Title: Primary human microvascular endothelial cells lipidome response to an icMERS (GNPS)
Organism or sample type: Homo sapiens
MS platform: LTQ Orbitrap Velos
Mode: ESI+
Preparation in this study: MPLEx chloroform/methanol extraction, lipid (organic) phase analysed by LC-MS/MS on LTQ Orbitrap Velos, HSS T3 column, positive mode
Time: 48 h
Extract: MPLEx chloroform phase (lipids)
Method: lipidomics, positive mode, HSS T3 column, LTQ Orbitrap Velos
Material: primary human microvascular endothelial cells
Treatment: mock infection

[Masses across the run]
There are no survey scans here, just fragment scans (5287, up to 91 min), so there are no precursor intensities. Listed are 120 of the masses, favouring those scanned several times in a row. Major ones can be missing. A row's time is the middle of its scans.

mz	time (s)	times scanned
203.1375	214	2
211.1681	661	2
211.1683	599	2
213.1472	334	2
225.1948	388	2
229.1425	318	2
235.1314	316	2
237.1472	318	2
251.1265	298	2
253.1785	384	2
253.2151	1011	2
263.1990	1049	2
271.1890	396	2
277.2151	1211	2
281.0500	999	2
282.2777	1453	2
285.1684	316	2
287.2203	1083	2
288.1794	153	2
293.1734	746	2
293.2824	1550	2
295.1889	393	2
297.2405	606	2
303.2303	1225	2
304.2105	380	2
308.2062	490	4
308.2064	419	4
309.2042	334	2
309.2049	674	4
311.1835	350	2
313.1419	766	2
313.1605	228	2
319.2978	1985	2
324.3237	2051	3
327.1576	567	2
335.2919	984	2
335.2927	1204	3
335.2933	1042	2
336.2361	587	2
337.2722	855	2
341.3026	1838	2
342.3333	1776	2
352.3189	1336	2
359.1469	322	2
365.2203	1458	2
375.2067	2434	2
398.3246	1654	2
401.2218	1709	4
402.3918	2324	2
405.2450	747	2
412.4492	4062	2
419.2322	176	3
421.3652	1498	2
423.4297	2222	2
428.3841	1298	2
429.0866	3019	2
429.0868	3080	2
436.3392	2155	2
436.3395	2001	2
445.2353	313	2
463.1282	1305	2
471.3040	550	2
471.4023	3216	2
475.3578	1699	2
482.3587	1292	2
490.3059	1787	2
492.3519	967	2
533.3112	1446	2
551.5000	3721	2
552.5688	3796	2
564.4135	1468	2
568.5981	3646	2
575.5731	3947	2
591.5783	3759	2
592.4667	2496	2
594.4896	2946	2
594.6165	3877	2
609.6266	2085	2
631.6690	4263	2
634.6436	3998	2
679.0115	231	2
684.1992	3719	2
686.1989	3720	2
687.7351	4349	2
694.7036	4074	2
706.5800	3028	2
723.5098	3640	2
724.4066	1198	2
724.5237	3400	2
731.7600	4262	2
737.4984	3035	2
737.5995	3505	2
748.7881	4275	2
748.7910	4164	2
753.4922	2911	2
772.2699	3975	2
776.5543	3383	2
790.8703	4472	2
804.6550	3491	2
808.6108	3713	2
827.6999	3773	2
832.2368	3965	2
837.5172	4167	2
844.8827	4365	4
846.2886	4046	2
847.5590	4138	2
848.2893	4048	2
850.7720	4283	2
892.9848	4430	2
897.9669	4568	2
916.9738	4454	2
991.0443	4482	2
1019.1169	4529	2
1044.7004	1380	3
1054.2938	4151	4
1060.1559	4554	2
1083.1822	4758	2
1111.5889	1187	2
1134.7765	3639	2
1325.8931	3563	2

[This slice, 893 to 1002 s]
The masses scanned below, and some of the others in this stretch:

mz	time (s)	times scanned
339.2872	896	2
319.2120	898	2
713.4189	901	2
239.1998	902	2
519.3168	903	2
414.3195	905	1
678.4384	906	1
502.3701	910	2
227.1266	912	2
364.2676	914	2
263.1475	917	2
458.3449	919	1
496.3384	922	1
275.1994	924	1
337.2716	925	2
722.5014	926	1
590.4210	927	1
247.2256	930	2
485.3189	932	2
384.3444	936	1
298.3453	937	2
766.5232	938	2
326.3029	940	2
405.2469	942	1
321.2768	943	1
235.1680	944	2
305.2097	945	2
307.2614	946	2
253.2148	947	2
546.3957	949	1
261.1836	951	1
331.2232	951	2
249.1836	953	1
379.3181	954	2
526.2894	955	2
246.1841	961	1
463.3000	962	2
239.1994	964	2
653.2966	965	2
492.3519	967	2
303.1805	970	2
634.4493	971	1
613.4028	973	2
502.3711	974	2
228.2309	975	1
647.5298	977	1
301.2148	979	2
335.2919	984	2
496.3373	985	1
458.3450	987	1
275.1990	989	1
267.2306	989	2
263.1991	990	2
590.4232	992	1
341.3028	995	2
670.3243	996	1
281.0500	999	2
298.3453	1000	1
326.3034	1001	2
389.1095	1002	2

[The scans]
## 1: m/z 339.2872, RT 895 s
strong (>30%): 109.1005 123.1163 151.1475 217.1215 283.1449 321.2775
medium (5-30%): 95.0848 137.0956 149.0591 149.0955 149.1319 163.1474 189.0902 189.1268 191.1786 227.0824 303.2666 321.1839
The ion is C21H39O3+. Estimated probability 0.99.
Fragment ions: m/z 321.2775 C21H37O2+ loss of H2O; m/z 303.2666 C21H35O+ loss of 2 H2O; m/z 191.1786 C14H23+; m/z 163.1474 C12H19+; m/z 151.1475 C11H19+; m/z 149.1319 C11H17+; m/z 149.0955 C10H13O+; m/z 137.0956 C9H13O+; m/z 123.1163 C9H15+; m/z 109.1005 C8H13+; m/z 95.0848 C7H11+

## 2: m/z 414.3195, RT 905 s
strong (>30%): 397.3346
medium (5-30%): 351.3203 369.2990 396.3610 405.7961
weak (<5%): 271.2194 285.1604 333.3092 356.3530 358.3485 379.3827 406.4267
Ion formula probably C23H44NO5+. This scan alone may not settle the call. Much of the strong signal is not assigned to this ion.

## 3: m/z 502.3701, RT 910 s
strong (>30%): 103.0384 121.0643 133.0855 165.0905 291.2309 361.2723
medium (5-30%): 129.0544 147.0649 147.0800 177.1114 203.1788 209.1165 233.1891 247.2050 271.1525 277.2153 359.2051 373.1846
[M+NH4]+ of C27H48O7; a weak lead is CCCCCCCCCc1ccc(OCCOCCOCCOCCOCCOCCO)cc1 or something close to it. Estimated probability 0.51.
Fragment ions: m/z 359.2051 C18H31O7+; m/z 271.1525 C14H23O5+; m/z 247.2050 C17H27O+; m/z 233.1891 C16H25O+; m/z 209.1165 C12H17O3+; m/z 203.1788 C15H23+; m/z 165.0905 C10H13O2+; m/z 147.0800 C10H11O+; m/z 147.0649 C6H11O4+; m/z 129.0544 C6H9O3+; m/z 121.0643 C8H9O+; m/z 103.0384 C4H7O3+
Structure candidates for C27H48O7 [M+NH4]+, most likely first: CCCCCCCCCc1ccc(OCCOCCOCCOCCOCCOCCO)cc1: 0.21; CCCCCCC(C)(C)c1ccc(OCCOCCOCCOCCOCCOCCO)cc1: 0.09; not listed: 0.70

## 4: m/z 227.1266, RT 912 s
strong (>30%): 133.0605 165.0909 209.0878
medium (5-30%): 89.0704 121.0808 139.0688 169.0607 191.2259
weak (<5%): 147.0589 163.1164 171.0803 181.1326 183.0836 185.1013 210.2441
Ion formula probably C12H19O4+. Estimated probability 0.79.
Fragment ions: m/z 165.0909 C10H13O2+ loss of C2H6O2

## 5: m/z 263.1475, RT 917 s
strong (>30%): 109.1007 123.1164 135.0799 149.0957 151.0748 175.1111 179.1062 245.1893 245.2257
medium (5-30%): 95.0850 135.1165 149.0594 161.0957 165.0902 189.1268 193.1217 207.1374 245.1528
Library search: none. No confident formula. Small ions: 149.0957 C10H13O+, 135.1165 C10H15+, 135.0799 C9H11O+, 123.1164 C9H15+, 109.1007 C8H13+, 95.0850 C7H11+.

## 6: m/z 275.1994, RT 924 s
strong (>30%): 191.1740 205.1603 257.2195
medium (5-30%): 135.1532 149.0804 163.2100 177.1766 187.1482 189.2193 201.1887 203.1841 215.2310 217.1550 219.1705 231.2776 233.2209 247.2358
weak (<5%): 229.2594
The ion is C18H27O2+. This scan alone may not settle the call. Much of the strong signal is not assigned to this ion.

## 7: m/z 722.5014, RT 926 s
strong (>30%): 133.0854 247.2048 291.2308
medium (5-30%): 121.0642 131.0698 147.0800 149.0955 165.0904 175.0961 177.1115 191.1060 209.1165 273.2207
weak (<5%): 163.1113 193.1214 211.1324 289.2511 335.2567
[M+NH4]+ of C37H68O12; a weak lead is CCCCCCCCCc1ccc(OCCOCCOCCOCCOCCOCCOCCOCCOCCOCCOCCO)cc1 or something close to it. Estimated probability 0.53. Likely class: Phenol ethers.
Fragment ions: m/z 291.2308 C19H31O2+; m/z 273.2207 C19H29O+; m/z 247.2048 C17H27O+; m/z 209.1165 C12H17O3+; m/z 193.1214 C12H17O2+; m/z 191.1060 C12H15O2+; m/z 177.1115 C8H17O4+; m/z 175.0961 C8H15O4+; m/z 165.0904 C10H13O2+; m/z 163.1113 C11H15O+; m/z 149.0955 C10H13O+; m/z 147.0800 C10H11O+; m/z 133.0854 C6H13O3+; m/z 131.0698 C6H11O3+; m/z 121.0642 C8H9O+
Structure candidates for C37H68O12 [M+NH4]+, most likely first: CCCCCCCCCc1ccc(OCCOCCOCCOCCOCCOCCOCCOCCOCCOCCOCCO)cc1: 0.39; CCCCCCC(C)(C)c1ccc(OCCOCCOCCOCCOCCOCCOCCOCCOCCOCCOCCO)cc1: 0.05; CCC(C)CCC(CC)c1ccc(OCCOCCOCCOCCOCCOCCOCCOCCOCCOCCOCCO)cc1: 0.05; CCCCCC(C)(CC)c1ccc(OCCOCCOCCOCCOCCOCCOCCOCCOCCOCCOCCO)cc1: 0.04; not listed: 0.47

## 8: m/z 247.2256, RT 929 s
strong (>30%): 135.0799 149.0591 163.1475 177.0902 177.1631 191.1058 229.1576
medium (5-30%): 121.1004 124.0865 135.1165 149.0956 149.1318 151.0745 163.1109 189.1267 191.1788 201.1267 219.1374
Ion formula probably C14H31O3+. The call may need more than this one scan.

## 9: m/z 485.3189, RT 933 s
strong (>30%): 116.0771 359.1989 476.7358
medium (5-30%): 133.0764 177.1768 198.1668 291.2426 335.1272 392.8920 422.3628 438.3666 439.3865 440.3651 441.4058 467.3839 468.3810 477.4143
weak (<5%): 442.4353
Ion formula probably C25H45N2O7+. This scan alone may not settle the call. Much of the strong signal is not assigned to this ion.

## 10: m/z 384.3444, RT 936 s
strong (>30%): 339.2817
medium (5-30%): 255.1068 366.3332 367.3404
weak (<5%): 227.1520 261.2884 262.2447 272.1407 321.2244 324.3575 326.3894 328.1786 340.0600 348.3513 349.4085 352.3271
Ion formula probably C23H46NO3+. Much of the strong signal is not assigned to this ion.

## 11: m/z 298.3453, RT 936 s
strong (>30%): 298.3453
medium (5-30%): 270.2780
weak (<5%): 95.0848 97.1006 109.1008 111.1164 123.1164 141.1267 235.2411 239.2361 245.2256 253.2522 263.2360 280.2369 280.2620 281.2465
The ion is C20H44N+.

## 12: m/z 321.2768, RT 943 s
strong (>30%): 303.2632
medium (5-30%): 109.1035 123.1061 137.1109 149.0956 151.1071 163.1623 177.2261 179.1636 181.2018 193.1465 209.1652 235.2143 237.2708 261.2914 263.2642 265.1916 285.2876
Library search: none. No confident formula. Small ions: 149.0956 C10H13O+.

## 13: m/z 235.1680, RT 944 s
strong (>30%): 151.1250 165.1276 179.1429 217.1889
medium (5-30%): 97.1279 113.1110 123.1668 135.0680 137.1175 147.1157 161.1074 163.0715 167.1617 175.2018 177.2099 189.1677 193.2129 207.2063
Ion formula probably C15H23O2+. Much of the strong signal is not assigned to this ion.

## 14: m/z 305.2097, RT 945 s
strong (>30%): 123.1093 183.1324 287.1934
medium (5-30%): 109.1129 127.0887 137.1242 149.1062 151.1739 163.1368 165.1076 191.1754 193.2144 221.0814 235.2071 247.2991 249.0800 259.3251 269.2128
Ion formula probably C19H29O3+. Much of the strong signal is not assigned to this ion.

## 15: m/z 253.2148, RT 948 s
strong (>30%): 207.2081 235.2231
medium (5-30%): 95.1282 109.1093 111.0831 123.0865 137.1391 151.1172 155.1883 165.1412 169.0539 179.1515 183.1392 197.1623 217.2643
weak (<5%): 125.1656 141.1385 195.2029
The ion is C16H29O2+. This scan alone may not settle the call. Much of the strong signal is not assigned to this ion.

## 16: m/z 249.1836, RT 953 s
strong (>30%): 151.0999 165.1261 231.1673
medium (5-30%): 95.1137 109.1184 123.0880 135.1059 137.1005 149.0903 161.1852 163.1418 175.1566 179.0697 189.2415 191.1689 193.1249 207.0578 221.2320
Ion formula probably C16H25O2+. Much of the strong signal is not assigned to this ion.

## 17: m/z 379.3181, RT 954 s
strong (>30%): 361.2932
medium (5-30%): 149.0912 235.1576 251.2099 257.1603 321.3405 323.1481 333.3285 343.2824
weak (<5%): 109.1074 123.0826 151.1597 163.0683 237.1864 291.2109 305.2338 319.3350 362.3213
The ion is C24H43O3+. This scan alone may not settle the call. Much of the strong signal is not assigned to this ion.

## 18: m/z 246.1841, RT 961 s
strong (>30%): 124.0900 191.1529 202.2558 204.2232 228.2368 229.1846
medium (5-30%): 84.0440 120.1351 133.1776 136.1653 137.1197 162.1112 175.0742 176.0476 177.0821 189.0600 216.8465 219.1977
Ion formula probably C16H24NO+.

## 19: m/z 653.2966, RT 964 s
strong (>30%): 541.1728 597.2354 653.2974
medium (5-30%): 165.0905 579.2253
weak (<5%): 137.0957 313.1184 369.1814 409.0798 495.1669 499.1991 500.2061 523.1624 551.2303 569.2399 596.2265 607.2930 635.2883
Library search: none. Ranked ion formulas (unconfirmed): C29H49O16+ 0.83; C34H45N4O7S+ 0.12. The first would be C29H48O16 as [M+H]+. Under C29H49O16+: fragments: 635.2883 C29H47O15+, 597.2354 C25H41O16+, 579.2253 C25H39O15+, 551.2303 C24H39O14+, 541.1728 C21H33O16+, 523.1624 C21H31O15+, 165.0905 C10H13O2+. Losses from the precursor: C4H8 to 597.2354.

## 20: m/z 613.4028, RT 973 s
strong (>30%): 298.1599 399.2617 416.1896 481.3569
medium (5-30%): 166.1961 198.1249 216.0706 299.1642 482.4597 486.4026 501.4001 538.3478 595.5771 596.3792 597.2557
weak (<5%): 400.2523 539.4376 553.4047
Ion C32H57N2O9+, likely [M+H]+ of C32H56N2O9; structure open. This scan alone may not settle the call. Estimated probability 0.72.
Fragment ions: m/z 596.3792 C32H54NO9+ loss of NH3; m/z 538.3478 C30H50O8+•; m/z 416.1896 C19H30NO9+; m/z 400.2523 C17H38NO9+; m/z 399.2617 C21H37NO6+•; m/z 216.0706 C5H14NO8+

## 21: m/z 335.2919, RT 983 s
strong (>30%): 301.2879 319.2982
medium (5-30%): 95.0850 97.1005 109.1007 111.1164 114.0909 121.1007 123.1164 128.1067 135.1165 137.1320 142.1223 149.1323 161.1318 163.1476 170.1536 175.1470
Ion C22H39O2+, likely [M+H]+ of C22H38O2; structure open.

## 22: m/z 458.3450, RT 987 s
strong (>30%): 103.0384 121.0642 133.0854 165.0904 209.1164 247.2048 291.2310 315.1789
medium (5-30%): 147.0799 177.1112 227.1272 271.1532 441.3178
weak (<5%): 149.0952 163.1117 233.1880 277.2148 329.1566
[M+NH4]+ of C25H44O6; a weak lead is CCCCCCC(C)(C)c1ccc(OCCOCCOCCOCCOCCO)cc1 or something close to it. Estimated probability 0.51. Likely class: Benzene and substituted derivatives.
Fragment ions: m/z 441.3178 C25H45O6+ loss of NH3; m/z 315.1789 C16H27O6+; m/z 271.1532 C14H23O5+; m/z 247.2048 C17H27O+; m/z 227.1272 C12H19O4+; m/z 209.1164 C12H17O3+; m/z 165.0904 C10H13O2+; m/z 149.0952 C10H13O+; m/z 147.0799 C10H11O+; m/z 121.0642 C8H9O+; m/z 103.0384 C4H7O3+
Structure candidates for C25H44O6 [M+NH4]+, most likely first: CCCCCCC(C)(C)c1ccc(OCCOCCOCCOCCOCCO)cc1: 0.39; CCCCCCCCCc1ccc(OCCOCCOCCOCCOCCO)cc1: 0.16; not listed: 0.45

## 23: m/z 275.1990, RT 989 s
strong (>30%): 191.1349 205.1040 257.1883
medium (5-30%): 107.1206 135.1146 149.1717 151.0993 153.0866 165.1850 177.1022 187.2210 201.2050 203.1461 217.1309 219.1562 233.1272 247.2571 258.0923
Ion formula probably C18H27O2+. Much of the strong signal is not assigned to this ion.

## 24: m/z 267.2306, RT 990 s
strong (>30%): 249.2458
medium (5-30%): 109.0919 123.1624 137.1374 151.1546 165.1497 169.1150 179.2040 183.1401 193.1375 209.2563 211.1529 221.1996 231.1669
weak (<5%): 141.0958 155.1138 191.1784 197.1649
The ion is C17H31O2+. This scan alone may not settle the call. Much of the strong signal is not assigned to this ion.

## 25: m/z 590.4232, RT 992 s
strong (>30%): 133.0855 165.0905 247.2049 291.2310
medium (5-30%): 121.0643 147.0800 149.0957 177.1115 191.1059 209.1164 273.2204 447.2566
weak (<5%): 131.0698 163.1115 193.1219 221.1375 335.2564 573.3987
[M+NH4]+ of C31H56O9; a weak lead is CCCCCCCCCc1ccc(OCCOCCOCCOCCOCCOCCOCCOCCO)cc1 or something close to it. Estimated probability 0.52.
Fragment ions: m/z 447.2566 C22H39O9+; m/z 291.2310 C19H31O2+; m/z 273.2204 C19H29O+; m/z 247.2049 C17H27O+; m/z 209.1164 C12H17O3+; m/z 191.1059 C12H15O2+; m/z 165.0905 C10H13O2+; m/z 163.1115 C11H15O+; m/z 149.0957 C10H13O+; m/z 147.0800 C10H11O+; m/z 131.0698 C6H11O3+; m/z 121.0643 C8H9O+
Structure candidates for C31H56O9 [M+NH4]+, most likely first: CCCCCCCCCc1ccc(OCCOCCOCCOCCOCCOCCOCCOCCO)cc1: 0.24; CCCCCCC(C)(C)c1ccc(OCCOCCOCCOCCOCCOCCOCCOCCO)cc1: 0.06; CCC(C)CCC(CC)c1ccc(OCCOCCOCCOCCOCCOCCOCCOCCO)cc1: 0.04; CCCCC(CCCC)c1ccc(OCCOCCOCCOCCOCCOCCOCCOCCO)cc1: 0.04; CCCCCC(C)(CC)c1ccc(OCCOCCOCCOCCOCCOCCOCCOCCO)cc1: 0.03; not listed: 0.59

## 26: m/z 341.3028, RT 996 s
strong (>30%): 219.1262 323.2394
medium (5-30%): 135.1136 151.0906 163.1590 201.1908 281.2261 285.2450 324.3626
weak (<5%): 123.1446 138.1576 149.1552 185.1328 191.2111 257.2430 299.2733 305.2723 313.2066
Ion formula probably C21H41O3+. Another ion of the same compound would help confirm this. Much of the strong signal is not assigned to this ion.

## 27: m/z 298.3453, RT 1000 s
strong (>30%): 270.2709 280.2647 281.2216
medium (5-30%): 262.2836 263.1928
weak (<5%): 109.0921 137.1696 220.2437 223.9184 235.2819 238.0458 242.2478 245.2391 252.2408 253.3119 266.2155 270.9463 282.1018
Ion formula probably C20H44N+. Much of the strong signal is not assigned to this ion.

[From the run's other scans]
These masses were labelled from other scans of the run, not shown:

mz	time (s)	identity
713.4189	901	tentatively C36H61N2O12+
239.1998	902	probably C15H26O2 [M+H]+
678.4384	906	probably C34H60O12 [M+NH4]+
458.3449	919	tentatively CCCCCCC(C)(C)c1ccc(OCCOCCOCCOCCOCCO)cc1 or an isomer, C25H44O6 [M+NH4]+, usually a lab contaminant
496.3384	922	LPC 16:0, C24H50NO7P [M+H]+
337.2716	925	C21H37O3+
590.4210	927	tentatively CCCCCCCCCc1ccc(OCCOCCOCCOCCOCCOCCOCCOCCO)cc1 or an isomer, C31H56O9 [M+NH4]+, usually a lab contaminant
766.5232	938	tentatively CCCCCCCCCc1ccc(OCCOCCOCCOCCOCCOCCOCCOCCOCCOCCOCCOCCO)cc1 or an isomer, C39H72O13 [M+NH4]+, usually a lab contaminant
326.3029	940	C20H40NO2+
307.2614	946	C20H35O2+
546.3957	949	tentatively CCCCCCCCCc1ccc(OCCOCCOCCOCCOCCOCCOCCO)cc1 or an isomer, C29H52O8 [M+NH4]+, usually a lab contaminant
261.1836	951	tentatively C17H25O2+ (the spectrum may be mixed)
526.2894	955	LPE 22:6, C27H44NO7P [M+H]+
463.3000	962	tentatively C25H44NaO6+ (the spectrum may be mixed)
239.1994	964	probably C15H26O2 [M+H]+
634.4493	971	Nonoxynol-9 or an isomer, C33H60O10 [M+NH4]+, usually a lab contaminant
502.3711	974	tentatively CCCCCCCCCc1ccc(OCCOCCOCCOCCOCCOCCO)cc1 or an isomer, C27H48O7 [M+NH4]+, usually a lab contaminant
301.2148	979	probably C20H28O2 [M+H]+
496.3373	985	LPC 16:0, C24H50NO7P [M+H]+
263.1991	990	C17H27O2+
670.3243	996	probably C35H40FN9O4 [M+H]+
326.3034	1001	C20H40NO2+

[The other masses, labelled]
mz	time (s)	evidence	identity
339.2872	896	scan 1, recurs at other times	C21H39O3+ (perhaps background, or a peak's tail)
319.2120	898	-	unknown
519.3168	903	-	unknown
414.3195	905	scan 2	tentatively C23H44NO5+ (the spectrum may be mixed)
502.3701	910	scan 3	tentatively CCCCCCCCCc1ccc(OCCOCCOCCOCCOCCOCCO)cc1 or an isomer, C27H48O7 [M+NH4]+, usually a lab contaminant
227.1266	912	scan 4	tentatively C12H19O4+
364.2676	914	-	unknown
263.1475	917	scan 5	unknown
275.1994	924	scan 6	probably C18H27O2+ (the spectrum may be mixed)
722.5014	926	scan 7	tentatively CCCCCCCCCc1ccc(OCCOCCOCCOCCOCCOCCOCCOCCOCCOCCOCCO)cc1 or an isomer, C37H68O12 [M+NH4]+, usually a lab contaminant
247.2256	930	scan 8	tentatively C14H31O3+
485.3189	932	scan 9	tentatively C25H45N2O7+ (the spectrum may be mixed)
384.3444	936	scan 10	tentatively C23H46NO3+ (the spectrum may be mixed)
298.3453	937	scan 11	probably C20H44N+
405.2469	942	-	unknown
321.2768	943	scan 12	unknown
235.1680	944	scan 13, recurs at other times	tentatively C15H23O2+ (the spectrum may be mixed) (perhaps background, or a peak's tail)
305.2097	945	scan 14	tentatively C19H29O3+ (the spectrum may be mixed)
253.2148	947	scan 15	probably C16H29O2+ (the spectrum may be mixed)
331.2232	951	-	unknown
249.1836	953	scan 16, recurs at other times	tentatively C16H25O2+ (the spectrum may be mixed) (perhaps background, or a peak's tail)
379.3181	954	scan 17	probably C24H43O3+ (the spectrum may be mixed)
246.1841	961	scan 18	tentatively C16H24NO+
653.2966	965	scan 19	unknown
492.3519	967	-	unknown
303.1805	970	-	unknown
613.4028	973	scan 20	probably C32H56N2O9 [M+H]+
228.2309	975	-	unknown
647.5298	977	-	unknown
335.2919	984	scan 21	probably C22H38O2 [M+H]+
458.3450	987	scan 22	tentatively CCCCCCC(C)(C)c1ccc(OCCOCCOCCOCCOCCO)cc1 or an isomer, C25H44O6 [M+NH4]+, usually a lab contaminant
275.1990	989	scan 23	tentatively C18H27O2+ (the spectrum may be mixed)
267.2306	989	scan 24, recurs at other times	probably C17H31O2+ (the spectrum may be mixed) (perhaps background, or a peak's tail)
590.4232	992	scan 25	tentatively CCCCCCCCCc1ccc(OCCOCCOCCOCCOCCOCCOCCOCCO)cc1 or an isomer, C31H56O9 [M+NH4]+, usually a lab contaminant
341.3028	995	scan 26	tentatively C21H41O3+ (the spectrum may be mixed)
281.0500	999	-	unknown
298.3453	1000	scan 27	tentatively C20H44N+ (the spectrum may be mixed)
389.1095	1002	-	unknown